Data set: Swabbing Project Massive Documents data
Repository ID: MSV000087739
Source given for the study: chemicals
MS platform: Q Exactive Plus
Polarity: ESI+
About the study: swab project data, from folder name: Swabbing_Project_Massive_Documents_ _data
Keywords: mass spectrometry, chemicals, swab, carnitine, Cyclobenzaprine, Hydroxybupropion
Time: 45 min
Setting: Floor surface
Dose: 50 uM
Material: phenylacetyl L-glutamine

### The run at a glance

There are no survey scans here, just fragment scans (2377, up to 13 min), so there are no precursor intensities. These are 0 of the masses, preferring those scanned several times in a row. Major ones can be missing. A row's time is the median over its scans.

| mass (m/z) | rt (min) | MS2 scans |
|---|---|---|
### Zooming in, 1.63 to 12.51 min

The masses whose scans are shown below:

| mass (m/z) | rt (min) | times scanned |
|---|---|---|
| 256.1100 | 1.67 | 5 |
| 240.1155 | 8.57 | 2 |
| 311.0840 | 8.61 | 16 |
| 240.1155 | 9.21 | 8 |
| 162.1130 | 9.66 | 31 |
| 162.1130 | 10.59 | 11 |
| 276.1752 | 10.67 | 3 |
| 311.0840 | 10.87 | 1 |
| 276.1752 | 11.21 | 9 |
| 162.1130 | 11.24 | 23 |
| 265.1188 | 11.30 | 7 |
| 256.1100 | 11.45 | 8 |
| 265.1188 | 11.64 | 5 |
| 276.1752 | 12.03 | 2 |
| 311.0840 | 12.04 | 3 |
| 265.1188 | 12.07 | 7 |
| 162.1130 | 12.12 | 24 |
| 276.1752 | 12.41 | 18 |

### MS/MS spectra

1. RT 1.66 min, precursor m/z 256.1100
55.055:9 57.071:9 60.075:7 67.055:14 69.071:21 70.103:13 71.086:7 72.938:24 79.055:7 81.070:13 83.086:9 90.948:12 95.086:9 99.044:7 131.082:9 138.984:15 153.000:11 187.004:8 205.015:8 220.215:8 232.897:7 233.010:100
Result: Best ion formula, uncertain: C13H19ClNO2+. The call may need more than this one scan. Much of the strong signal is not assigned to this ion.

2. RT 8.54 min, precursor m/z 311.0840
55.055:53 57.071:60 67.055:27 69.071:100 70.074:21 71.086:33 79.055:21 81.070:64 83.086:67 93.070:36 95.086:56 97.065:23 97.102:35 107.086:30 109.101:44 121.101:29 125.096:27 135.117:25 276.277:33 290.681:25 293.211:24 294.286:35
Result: By mass alone: 109.101 C8H13+, 107.086 C8H11+, 97.102 C7H13+, 95.086 C7H11+, 93.070 C7H9+, 83.086 C6H11+, 81.070 C6H9+, 79.055 C6H7+, 71.086 C5H11+, 69.071 C5H9+, 67.055 C5H7+, 57.071 C4H9+, 55.055 C4H7+. No formula scored well. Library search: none.

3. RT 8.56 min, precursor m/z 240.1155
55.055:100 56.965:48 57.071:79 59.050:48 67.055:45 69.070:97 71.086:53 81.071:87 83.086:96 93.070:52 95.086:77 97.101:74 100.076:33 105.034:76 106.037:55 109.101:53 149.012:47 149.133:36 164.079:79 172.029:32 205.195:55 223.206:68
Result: Best ion formula, uncertain: C13H19ClNO+. This scan alone may not settle the call.
Peak formulas, by exact mass:
55.055: C4H7+
57.071: C4H9+
59.050: C3H7O+
67.055: C5H7+
69.070: C5H9+
71.086: C5H11+
81.071: C6H9+
83.086: C6H11+
93.070: C7H9+
95.086: C7H11+
97.101: C7H13+
100.076: C5H10NO+
105.034: C7H5O+
109.101: C8H13+
149.133: C11H17+

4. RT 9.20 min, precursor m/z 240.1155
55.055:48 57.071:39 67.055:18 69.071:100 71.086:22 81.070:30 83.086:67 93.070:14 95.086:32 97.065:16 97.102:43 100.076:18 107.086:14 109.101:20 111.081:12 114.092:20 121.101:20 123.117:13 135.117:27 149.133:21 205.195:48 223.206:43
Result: Best ion formula, uncertain: C13H19ClNO+.
Peak formulas, by exact mass:
55.055: C4H7+
57.071: C4H9+
67.055: C5H7+
69.071: C5H9+
71.086: C5H11+
81.070: C6H9+
83.086: C6H11+
93.070: C7H9+
95.086: C7H11+
97.065: C6H9O+
97.102: C7H13+
100.076: C5H10NO+
107.086: C8H11+
109.101: C8H13+
111.081: C7H11O+
114.092: C6H12NO+
121.101: C9H13+
123.117: C9H15+
135.117: C10H15+
149.133: C11H17+

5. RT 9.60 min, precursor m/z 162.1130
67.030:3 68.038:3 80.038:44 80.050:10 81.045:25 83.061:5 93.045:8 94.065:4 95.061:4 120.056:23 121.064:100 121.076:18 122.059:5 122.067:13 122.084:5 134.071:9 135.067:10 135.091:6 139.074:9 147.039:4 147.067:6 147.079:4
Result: The ion is C7H16NO3+. This scan alone may not settle the call. Much of the strong signal is not assigned to this ion.

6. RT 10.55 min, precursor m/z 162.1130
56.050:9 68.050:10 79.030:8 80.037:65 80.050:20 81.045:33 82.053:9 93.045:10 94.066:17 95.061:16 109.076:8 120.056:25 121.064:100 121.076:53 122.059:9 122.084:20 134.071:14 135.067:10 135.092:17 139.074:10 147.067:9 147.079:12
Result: The ion is C7H16NO3+. This scan alone may not settle the call. Much of the strong signal is not assigned to this ion.

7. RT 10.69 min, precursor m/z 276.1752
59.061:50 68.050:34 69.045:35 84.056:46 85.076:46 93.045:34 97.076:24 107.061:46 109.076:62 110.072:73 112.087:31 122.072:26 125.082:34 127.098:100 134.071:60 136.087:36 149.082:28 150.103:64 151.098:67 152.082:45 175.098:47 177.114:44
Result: The ion is C20H22N+. This scan alone may not settle the call. Much of the strong signal is not assigned to this ion.

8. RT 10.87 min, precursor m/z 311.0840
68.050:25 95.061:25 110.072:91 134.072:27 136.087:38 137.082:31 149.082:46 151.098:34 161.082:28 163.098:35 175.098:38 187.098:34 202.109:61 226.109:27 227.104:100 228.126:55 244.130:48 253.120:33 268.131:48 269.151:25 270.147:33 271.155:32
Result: By mass alone: 95.061 C5H7N2+, 68.050 C4H6N+. No formula scored well. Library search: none.

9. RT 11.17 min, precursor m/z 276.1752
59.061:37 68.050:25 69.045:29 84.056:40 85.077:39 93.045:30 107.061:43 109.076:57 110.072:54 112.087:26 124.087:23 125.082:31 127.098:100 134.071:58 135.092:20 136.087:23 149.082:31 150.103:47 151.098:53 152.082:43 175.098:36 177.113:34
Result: By mass alone: 85.077 C4H9N2+, 69.045 C3H5N2+, 68.050 C4H6N+, 59.061 C2H7N2+. No formula scored well. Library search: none.

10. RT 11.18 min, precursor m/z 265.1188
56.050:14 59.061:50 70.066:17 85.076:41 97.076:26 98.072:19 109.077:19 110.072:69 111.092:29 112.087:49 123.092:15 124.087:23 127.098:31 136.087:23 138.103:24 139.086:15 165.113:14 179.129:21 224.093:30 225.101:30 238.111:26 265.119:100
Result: Best ion formula, uncertain: C13H17N2O4+. This scan alone may not settle the call.
Peak formulas, by exact mass:
56.050: C3H6N+
59.061: C2H7N2+
70.066: C4H8N+
85.076: C4H9N2+
97.076: C5H9N2+
109.077: C6H9N2+
111.092: C6H11N2+
123.092: C7H11N2+
139.086: C7H11N2O+
224.093: C11H14NO4+
225.101: C11H15NO4+•
265.119: C13H17N2O4+ precursor

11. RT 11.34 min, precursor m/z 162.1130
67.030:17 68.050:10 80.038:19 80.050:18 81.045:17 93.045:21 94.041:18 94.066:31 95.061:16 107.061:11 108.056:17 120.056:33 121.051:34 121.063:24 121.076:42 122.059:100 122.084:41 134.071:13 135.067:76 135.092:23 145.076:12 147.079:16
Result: Best ion formula, uncertain: C7H16NO3+. The call may need more than this one scan. Much of the strong signal is not assigned to this ion.

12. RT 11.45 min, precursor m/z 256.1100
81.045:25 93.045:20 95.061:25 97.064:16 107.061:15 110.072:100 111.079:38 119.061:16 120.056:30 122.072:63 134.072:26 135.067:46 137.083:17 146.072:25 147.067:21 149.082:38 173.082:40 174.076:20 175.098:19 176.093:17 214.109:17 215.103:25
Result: By mass alone: 95.061 C5H7N2+, 81.045 C4H5N2+. No formula scored well. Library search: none.

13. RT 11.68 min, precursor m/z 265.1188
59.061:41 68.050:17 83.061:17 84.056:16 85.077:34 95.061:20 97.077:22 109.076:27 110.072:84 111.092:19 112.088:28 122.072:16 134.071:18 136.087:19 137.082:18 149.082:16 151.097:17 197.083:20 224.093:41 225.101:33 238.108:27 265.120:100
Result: Best ion formula, uncertain: C13H17N2O4+. This scan alone may not settle the call.
Peak formulas, by exact mass:
59.061: C2H7N2+
68.050: C4H6N+
83.061: C4H7N2+
85.077: C4H9N2+
95.061: C5H7N2+
97.077: C5H9N2+
109.076: C6H9N2+
111.092: C6H11N2+
122.072: C8H10O+•
136.087: C9H12O+•
137.082: C5H13O4+
149.082: C6H13O4+
224.093: C11H14NO4+
225.101: C11H15NO4+•
238.108: C12H16NO4+
265.120: C13H17N2O4+ precursor

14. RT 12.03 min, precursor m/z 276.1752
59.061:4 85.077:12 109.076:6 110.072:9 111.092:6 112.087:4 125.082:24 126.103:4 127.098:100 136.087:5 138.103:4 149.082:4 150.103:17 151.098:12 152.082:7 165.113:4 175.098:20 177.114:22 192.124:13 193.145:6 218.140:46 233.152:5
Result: By mass alone: 111.092 C6H11N2+, 85.077 C4H9N2+. No formula scored well. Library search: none.

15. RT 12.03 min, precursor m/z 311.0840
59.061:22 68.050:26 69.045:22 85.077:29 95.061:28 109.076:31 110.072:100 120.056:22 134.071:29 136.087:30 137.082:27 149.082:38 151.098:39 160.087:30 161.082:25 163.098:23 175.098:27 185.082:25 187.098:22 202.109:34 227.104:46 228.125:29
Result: By mass alone: 109.076 C6H9N2+, 95.061 C5H7N2+, 85.077 C4H9N2+, 69.045 C3H5N2+, 68.050 C4H6N+, 59.061 C2H7N2+. No formula scored well. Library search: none.

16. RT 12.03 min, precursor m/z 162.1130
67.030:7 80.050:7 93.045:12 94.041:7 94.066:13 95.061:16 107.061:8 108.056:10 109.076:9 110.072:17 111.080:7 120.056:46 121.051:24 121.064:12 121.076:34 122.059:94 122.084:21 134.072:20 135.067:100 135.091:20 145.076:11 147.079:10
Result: The ion is C7H16NO3+. This scan alone may not settle the call.

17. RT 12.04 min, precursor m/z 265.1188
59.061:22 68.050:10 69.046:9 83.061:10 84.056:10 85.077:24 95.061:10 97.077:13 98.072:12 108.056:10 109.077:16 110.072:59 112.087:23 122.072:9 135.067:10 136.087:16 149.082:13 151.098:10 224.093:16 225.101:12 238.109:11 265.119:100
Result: Best ion formula, uncertain: C13H17N2O4+. This scan alone may not settle the call.
Peak formulas, by exact mass:
59.061: C2H7N2+
68.050: C4H6N+
69.046: C3H5N2+
83.061: C4H7N2+
85.077: C4H9N2+
95.061: C5H7N2+
97.077: C5H9N2+
108.056: C7H8O+•
109.077: C6H9N2+
122.072: C8H10O+•
136.087: C9H12O+•
149.082: C6H13O4+
224.093: C11H14NO4+
225.101: C11H15NO4+•
238.109: C12H16NO4+
265.119: C13H17N2O4+ precursor

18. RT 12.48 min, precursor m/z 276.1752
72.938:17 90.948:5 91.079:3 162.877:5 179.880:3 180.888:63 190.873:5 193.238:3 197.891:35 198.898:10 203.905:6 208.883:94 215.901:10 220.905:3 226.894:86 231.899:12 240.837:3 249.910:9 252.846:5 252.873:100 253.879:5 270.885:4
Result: Best ion formula, uncertain: C20H22N+. Much of the strong signal is not assigned to this ion.

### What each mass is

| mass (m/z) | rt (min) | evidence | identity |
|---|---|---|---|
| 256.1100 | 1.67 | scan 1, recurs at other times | tentatively C13H19ClNO2+ (the spectrum may be mixed) (perhaps background, or a peak's tail) |
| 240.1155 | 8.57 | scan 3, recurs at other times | tentatively C13H19ClNO+ (perhaps background, or a peak's tail) |
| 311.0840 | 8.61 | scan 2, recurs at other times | unassigned (perhaps background, or a peak's tail) |
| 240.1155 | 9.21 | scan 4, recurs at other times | tentatively C13H19ClNO+ (perhaps background, or a peak's tail) |
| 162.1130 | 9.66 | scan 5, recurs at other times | probably C7H16NO3+ (the spectrum may be mixed) (perhaps background, or a peak's tail) |
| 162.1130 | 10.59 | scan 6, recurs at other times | probably C7H16NO3+ (the spectrum may be mixed) (perhaps background, or a peak's tail) |
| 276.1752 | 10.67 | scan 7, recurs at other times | probably C20H22N+ (the spectrum may be mixed) (perhaps background, or a peak's tail) |
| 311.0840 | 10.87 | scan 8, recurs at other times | unassigned (perhaps background, or a peak's tail) |
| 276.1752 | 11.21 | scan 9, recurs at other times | unassigned (perhaps background, or a peak's tail) |
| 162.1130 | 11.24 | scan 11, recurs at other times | tentatively C7H16NO3+ (the spectrum may be mixed) (perhaps background, or a peak's tail) |
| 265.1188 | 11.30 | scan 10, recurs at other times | tentatively C13H17N2O4+ (perhaps background, or a peak's tail) |
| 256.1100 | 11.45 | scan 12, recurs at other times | unassigned (perhaps background, or a peak's tail) |
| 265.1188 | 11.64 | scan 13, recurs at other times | tentatively C13H17N2O4+ (perhaps background, or a peak's tail) |
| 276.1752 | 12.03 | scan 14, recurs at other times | unassigned (perhaps background, or a peak's tail) |
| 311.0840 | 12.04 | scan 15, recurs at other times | unassigned (perhaps background, or a peak's tail) |
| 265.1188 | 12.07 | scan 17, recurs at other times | tentatively C13H17N2O4+ (perhaps background, or a peak's tail) |
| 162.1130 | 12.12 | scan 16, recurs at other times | probably C7H16NO3+ (perhaps background, or a peak's tail) |
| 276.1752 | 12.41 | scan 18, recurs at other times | tentatively C20H22N+ (the spectrum may be mixed) (perhaps background, or a peak's tail) |